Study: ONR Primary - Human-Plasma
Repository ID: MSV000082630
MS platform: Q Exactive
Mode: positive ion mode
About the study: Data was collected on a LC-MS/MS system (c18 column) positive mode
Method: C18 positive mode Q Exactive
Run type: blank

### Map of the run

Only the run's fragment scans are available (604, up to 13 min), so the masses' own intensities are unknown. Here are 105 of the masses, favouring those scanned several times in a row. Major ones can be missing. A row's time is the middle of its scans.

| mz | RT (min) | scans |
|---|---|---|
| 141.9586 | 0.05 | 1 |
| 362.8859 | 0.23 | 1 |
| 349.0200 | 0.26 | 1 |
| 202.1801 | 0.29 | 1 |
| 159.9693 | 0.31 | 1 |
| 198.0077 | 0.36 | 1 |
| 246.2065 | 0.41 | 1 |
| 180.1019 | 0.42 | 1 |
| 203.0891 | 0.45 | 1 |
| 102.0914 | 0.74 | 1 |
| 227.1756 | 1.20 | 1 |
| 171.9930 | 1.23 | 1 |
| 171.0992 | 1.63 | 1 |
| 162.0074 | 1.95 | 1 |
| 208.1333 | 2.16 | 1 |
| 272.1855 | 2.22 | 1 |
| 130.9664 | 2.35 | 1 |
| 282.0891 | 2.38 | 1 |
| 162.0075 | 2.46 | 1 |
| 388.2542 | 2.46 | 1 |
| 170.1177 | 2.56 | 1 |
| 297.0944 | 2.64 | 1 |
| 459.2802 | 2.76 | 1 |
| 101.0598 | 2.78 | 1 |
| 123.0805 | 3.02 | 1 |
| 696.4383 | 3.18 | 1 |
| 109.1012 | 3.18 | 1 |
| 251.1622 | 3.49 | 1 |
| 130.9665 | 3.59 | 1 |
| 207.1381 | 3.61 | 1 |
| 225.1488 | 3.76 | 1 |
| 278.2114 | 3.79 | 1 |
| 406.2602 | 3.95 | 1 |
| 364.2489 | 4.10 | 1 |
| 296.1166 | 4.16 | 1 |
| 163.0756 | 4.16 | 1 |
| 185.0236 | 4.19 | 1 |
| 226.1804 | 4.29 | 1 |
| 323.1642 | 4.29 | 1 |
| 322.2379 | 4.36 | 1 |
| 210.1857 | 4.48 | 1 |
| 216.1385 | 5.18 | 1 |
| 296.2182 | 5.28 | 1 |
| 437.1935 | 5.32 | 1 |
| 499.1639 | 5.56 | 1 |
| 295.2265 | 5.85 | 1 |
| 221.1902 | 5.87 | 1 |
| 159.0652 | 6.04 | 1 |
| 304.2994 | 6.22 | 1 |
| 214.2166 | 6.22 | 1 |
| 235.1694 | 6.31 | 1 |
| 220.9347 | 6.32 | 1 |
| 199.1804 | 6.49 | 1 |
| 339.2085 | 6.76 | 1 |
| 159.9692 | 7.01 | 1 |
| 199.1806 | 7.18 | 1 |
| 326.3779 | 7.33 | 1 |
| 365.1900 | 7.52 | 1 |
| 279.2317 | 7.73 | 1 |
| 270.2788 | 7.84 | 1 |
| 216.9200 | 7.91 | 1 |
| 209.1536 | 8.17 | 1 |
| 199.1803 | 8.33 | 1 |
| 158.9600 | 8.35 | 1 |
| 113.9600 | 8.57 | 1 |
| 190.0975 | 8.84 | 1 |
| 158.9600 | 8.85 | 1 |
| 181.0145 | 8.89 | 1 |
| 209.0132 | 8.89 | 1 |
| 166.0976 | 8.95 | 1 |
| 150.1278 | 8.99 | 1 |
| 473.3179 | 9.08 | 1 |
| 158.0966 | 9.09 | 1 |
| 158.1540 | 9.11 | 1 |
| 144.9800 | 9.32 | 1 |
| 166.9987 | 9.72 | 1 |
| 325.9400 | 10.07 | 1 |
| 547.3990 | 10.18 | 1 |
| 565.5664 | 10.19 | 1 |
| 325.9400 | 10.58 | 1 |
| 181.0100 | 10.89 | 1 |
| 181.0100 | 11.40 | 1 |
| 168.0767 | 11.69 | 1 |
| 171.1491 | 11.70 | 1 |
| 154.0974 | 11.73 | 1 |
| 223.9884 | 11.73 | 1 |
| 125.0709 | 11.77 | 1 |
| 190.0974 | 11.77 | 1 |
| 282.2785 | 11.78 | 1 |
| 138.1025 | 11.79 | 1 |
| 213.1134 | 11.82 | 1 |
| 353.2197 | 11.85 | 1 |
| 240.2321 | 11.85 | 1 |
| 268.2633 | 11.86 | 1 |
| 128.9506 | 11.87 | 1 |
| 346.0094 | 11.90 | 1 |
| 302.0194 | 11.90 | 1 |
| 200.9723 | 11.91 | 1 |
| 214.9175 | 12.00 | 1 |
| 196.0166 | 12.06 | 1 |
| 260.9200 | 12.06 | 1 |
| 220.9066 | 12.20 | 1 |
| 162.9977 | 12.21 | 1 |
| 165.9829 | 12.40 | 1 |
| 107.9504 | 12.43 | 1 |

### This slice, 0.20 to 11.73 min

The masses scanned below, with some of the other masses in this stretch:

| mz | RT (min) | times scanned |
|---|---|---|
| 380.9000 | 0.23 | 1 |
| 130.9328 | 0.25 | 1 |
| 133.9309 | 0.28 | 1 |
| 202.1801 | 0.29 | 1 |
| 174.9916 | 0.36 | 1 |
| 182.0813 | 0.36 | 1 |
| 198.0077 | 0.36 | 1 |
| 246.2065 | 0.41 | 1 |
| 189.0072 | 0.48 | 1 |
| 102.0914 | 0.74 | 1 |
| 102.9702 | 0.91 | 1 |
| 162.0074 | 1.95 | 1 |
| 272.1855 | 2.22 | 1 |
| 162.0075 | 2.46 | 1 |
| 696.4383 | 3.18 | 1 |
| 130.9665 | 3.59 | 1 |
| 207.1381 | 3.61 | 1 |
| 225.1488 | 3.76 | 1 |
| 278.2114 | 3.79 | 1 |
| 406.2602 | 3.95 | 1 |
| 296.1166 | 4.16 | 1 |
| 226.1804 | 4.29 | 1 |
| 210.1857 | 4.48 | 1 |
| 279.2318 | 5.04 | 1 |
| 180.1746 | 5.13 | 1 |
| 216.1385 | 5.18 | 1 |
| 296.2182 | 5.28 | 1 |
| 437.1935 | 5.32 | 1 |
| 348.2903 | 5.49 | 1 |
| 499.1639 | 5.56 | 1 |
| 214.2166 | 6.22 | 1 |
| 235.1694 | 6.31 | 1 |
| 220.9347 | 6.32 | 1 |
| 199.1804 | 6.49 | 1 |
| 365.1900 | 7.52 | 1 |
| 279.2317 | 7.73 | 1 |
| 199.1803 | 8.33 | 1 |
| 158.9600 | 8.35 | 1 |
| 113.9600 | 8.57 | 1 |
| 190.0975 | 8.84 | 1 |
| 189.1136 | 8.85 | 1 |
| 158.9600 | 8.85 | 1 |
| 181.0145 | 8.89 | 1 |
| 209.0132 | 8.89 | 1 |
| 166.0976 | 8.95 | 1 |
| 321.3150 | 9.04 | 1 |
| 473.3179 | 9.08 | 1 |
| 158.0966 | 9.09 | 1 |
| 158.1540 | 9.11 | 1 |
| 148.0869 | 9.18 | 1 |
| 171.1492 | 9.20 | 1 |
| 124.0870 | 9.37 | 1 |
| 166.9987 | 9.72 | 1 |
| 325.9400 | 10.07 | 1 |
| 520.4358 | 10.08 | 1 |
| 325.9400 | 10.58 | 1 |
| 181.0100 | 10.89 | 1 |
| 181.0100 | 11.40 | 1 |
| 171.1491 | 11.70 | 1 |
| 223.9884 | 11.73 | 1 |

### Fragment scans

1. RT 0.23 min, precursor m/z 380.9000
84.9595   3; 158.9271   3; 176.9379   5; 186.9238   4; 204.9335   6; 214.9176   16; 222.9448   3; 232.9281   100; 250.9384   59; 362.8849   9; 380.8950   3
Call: Reads as inorganic or metal-containing ion.

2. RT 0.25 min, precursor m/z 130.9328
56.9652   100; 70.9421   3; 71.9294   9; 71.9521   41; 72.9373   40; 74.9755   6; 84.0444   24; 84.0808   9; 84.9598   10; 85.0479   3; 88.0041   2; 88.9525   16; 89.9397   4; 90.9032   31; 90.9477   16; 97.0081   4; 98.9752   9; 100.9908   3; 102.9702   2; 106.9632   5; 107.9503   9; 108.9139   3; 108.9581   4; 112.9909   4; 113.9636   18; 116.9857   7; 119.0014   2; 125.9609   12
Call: Reads as inorganic or metal-containing ion.

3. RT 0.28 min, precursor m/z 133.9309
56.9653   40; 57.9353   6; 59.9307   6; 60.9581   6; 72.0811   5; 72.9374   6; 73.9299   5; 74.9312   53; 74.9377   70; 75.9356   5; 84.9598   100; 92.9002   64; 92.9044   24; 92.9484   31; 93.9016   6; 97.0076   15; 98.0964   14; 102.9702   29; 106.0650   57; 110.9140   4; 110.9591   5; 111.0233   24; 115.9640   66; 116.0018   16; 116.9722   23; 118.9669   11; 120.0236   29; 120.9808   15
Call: Reads as inorganic or metal-containing ion.

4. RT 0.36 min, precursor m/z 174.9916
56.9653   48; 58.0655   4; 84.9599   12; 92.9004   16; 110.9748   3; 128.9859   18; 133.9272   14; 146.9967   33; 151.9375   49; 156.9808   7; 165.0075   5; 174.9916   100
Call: Reads as inorganic or metal-containing ion.

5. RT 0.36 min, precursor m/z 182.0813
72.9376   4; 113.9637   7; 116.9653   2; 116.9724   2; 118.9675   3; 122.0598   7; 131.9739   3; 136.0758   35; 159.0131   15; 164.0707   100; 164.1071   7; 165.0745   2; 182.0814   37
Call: Ion C9H12NO3+, likely [M+H]+ of C9H11NO3; structure open.
Ranked candidates for C9H11NO3 [M+H]+: Tyrosine, NC(Cc1ccc(O)cc1)C(=O)O (13%); not listed (87%)
Fragment ions: 122.0598: C7H8NO+ (C2H4O2 lost); 136.0758: C8H10NO+ (CH2O2 lost); 164.0707: C9H10NO2+ (H2O lost); 182.0814: precursor

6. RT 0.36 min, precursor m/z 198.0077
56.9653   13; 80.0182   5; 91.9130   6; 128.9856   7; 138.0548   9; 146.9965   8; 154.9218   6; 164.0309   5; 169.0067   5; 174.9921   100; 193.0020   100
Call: Probably not a sample metabolite as such: calcium adduct ion, CaC6H8NO4+.

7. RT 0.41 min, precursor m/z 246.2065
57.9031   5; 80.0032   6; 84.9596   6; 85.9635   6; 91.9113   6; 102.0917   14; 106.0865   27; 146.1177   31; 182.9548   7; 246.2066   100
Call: Ion C13H28NO3+, likely [M+H]+ of C13H27NO3; structure open. This scan alone may not settle the call.
Ranked candidates: CC1(C)CC(O)CC(C)(C)N1CCOCCO as [M+H]+ (in silico) (14%); CC1(C)CC(O)CC(C)(C)N1C(C)(O)CCO as [M+H]+ (4%); CC(C)(O)CON1C(C)(C)CC(O)CC1(C)C as [M+H]+ (4%); CC1(C)CC(O)CC(C)(C)[N+]1(CCO)CCO as [M]+ (3%); not listed (75%)
Fragment ions: 102.0917: C5H12NO+; 106.0865: C4H12NO2+; 146.1177: C7H16NO2+; 246.2066: precursor

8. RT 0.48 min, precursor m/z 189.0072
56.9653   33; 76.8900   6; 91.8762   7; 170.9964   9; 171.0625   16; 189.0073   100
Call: Precursor loses H2O to 170.9964, C5H8O4 to 56.9653. No confident formula. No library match.

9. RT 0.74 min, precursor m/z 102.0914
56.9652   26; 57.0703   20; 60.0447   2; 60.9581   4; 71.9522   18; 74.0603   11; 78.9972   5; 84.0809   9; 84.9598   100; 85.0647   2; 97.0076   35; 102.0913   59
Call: Ion formula C5H12NO+; adduct and structure open. Some main peaks are unassigned, so the spectrum may be mixed.

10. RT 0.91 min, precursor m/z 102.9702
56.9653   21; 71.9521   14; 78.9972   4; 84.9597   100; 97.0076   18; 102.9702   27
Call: Reads as inorganic or metal-containing ion.

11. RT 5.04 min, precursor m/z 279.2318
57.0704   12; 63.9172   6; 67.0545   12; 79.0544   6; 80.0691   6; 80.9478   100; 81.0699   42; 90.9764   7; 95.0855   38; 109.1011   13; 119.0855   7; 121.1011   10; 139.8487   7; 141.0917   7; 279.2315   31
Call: Ion formula C18H31O2+; adduct and structure open.
Fragment ions: 57.0704: C4H9+; 67.0545: C5H7+; 79.0544: C6H7+; 81.0699: C6H9+; 95.0855: C7H11+; 109.1011: C8H13+; 119.0855: C9H11+; 121.1011: C9H13+; 141.0917: C8H13O2+; 279.2315: precursor

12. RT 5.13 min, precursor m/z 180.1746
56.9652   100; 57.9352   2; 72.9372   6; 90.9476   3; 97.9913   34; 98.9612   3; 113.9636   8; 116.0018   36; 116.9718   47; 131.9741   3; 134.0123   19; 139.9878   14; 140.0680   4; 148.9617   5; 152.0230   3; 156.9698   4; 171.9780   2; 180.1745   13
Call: Ion formula C12H22N+; adduct and structure open. Possibly formed in the source. Some main peaks are unassigned, so the spectrum may be mixed.

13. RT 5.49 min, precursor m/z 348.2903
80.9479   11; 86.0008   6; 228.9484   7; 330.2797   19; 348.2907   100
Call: Ion formula C22H38NO2+; adduct and structure open.

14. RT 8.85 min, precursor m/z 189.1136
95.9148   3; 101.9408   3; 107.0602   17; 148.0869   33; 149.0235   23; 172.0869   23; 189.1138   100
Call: Ion formula C10H13N4+; adduct and structure open.
Fragment ions: 107.0602: C6H7N2+ (C4H6N2 lost); 148.0869: C8H10N3+ (C2H3N lost); 172.0869: C10H10N3+ (NH3 lost); 189.1138: precursor

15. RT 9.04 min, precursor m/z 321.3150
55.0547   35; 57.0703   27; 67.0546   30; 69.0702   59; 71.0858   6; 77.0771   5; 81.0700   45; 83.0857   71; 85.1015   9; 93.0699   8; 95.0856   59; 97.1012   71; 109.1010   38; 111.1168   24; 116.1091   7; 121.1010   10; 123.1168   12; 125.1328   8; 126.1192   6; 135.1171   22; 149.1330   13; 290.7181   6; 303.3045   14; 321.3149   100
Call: Ion formula C22H41O+; adduct and structure open. Likely class: Fatty Acyls.
Fragment ions: 55.0547: C4H7+; 57.0703: C4H9+; 67.0546: C5H7+; 69.0702: C5H9+; 71.0858: C5H11+; 81.0700: C6H9+; 83.0857: C6H11+; 85.1015: C6H13+; 93.0699: C7H9+; 95.0856: C7H11+; 97.1012: C7H13+; 109.1010: C8H13+; 111.1168: C8H15+; 121.1010: C9H13+; 123.1168: C9H15+; 125.1328: C9H17+; 135.1171: C10H15+; 149.1330: C11H17+; 303.3045: C22H39+ (H2O lost); 321.3149: precursor

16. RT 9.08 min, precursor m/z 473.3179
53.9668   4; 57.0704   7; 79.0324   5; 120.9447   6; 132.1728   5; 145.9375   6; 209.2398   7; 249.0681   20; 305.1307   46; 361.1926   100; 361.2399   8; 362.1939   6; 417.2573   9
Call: Ion C29H46O3P+, likely [M+H]+ of C29H45O3P; structure open. Likely class: Benzene and substituted derivatives.
Ranked candidates for C29H45O3P [M+H]+: CC(C)(C)c1ccc(OP(C)(=O)Oc2ccc(C(C)(C)C)cc2C(C)(C)C)c(C(C)(C)C)c1 (25%); bis(2,4-ditert-butylphenyl) methyl phosphite, COP(Oc1ccc(C(C)(C)C)cc1C(C)(C)C)Oc1ccc(C(C)(C)C)cc1C(C)(C)C (14%); Cc1cc(C(C)(C)C)c(OP(O)Oc2ccc(C(C)(C)C)cc2C(C)(C)C)c(C(C)(C)C)c1 (11%); not listed (50%)
Fragment ions: 57.0704: C4H9+; 249.0681: C13H14O3P+; 305.1307: C17H22O3P+; 361.1926: C21H30O3P+

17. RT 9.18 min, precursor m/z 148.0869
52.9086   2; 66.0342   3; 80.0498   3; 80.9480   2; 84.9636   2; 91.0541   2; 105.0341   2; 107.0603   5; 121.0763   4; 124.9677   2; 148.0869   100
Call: Ion formula C8H10N3+; adduct and structure open.
Fragment ions: 66.0342: C4H4N+ (C4H6N2 lost); 80.0498: C5H6N+ (C3H4N2 lost); 91.0541: C7H7+ (CH3N3 lost); 107.0603: C6H7N2+ (C2H3N lost); 121.0763: C7H9N2+ (HCN lost); 148.0869: precursor

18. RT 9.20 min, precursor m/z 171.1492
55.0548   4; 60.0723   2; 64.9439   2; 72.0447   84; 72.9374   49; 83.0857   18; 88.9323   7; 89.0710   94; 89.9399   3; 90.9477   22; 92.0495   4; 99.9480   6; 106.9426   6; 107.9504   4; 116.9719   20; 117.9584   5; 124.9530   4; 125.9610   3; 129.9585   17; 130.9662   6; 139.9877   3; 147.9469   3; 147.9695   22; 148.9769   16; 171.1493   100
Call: Ion C9H19N2O+, likely [M+H]+ of C9H18N2O; structure open.
Ranked candidates for C9H18N2O [M+H]+: 3-Cyclohexyl-1,1-dimethylurea, CN(C)C(=O)NC1CCCCC1 (42%); not listed (58%)
Fragment ions: 55.0548: C4H7+; 72.0447: C3H6NO+ (C6H13N lost); 83.0857: C6H11+ (C3H8N2O lost); 89.0710: C3H9N2O+ (C6H10 lost); 92.0495: C6H6N+; 171.1493: precursor

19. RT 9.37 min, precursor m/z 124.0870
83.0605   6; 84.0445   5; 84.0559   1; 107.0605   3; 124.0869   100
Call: Ion formula C6H10N3+; adduct and structure open. Likely class: Diazines.
Fragment ions: 83.0605: C4H7N2+ (C2H3N lost); 84.0559: C3H6N3+ (C3H4 lost); 107.0605: C6H7N2+ (NH3 lost); 124.0869: precursor

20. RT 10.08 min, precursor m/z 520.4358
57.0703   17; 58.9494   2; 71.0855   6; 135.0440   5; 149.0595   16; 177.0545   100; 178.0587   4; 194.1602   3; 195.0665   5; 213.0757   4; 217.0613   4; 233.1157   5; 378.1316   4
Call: Ion C32H58NO4+, likely [M+NH4]+ of C32H54O4; structure open.
Fragment ions: 57.0703: C4H9+; 71.0855: C5H11+; 135.0440: C8H7O2+; 149.0595: C9H9O2+; 177.0545: C10H9O3+

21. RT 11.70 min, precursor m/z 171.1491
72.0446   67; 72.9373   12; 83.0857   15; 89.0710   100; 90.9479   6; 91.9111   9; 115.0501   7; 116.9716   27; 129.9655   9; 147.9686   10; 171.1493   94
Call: Ion C9H19N2O+, likely [M+H]+ of C9H18N2O; structure open.
Ranked candidates for C9H18N2O [M+H]+: 3-Cyclohexyl-1,1-dimethylurea, CN(C)C(=O)NC1CCCCC1 (29%); not listed (71%)
Fragment ions: 72.0446: C3H6NO+ (C6H13N lost); 83.0857: C6H11+ (C3H8N2O lost); 89.0710: C3H9N2O+ (C6H10 lost); 171.1493: precursor

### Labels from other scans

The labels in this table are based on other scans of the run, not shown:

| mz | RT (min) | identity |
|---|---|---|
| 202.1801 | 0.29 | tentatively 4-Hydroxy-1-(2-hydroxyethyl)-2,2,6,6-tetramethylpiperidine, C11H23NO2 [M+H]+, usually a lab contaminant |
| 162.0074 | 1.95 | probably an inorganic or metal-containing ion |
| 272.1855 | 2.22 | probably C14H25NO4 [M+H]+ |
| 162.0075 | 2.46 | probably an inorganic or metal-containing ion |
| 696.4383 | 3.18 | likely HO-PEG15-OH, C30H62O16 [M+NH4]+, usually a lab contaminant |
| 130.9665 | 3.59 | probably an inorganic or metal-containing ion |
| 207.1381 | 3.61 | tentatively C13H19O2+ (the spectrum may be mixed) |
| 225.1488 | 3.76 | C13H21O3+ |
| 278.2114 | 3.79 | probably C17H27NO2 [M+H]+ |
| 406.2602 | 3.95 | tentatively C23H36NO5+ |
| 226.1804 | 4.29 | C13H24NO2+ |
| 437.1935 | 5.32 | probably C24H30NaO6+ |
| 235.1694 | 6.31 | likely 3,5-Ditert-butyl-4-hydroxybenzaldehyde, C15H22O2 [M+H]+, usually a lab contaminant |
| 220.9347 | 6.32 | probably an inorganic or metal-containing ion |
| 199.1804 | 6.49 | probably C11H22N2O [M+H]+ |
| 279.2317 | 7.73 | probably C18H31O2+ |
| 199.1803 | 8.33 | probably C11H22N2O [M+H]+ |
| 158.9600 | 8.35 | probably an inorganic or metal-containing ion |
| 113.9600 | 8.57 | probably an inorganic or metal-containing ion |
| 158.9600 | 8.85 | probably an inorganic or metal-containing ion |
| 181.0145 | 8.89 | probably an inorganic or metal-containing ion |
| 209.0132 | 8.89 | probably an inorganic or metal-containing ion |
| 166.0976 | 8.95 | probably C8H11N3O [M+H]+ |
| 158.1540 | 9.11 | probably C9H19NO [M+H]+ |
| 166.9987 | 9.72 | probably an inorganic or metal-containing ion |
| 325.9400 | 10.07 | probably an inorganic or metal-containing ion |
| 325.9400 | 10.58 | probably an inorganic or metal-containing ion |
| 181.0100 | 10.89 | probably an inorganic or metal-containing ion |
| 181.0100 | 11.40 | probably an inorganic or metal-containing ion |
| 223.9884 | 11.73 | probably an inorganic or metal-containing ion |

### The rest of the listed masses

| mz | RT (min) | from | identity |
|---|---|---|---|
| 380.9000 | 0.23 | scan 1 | probably an inorganic or metal-containing ion |
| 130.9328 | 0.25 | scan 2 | probably an inorganic or metal-containing ion |
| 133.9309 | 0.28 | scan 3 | probably an inorganic or metal-containing ion |
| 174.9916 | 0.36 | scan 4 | probably an inorganic or metal-containing ion |
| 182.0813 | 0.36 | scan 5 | probably C9H11NO3 [M+H]+ |
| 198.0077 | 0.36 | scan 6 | probably a calcium adduct ion |
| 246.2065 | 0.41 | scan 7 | probably C13H27NO3 [M+H]+ |
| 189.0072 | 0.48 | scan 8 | not assigned |
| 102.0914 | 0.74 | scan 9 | probably C5H12NO+ (the spectrum may be mixed) |
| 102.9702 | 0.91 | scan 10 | probably an inorganic or metal-containing ion |
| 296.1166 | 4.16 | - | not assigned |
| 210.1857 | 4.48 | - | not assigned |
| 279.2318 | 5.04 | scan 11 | C18H31O2+ |
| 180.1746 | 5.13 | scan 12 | probably C12H22N+ (the spectrum may be mixed) |
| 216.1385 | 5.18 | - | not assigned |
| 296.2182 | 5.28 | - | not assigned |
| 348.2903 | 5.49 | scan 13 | probably C22H38NO2+ |
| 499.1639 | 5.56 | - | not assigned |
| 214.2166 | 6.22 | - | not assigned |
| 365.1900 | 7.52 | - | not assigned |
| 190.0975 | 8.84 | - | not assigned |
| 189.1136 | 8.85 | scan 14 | C10H13N4+ |
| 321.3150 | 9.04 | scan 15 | C22H41O+ |
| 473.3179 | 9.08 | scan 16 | probably C29H45O3P [M+H]+ |
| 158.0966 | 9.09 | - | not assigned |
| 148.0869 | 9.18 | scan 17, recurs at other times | C8H10N3+ (perhaps background, or a peak's tail) |
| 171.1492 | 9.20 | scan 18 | probably C9H18N2O [M+H]+ |
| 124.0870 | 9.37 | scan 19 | C6H10N3+ |
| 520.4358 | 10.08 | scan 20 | probably C32H54O4 [M+NH4]+ |
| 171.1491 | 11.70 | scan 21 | probably C9H18N2O [M+H]+ |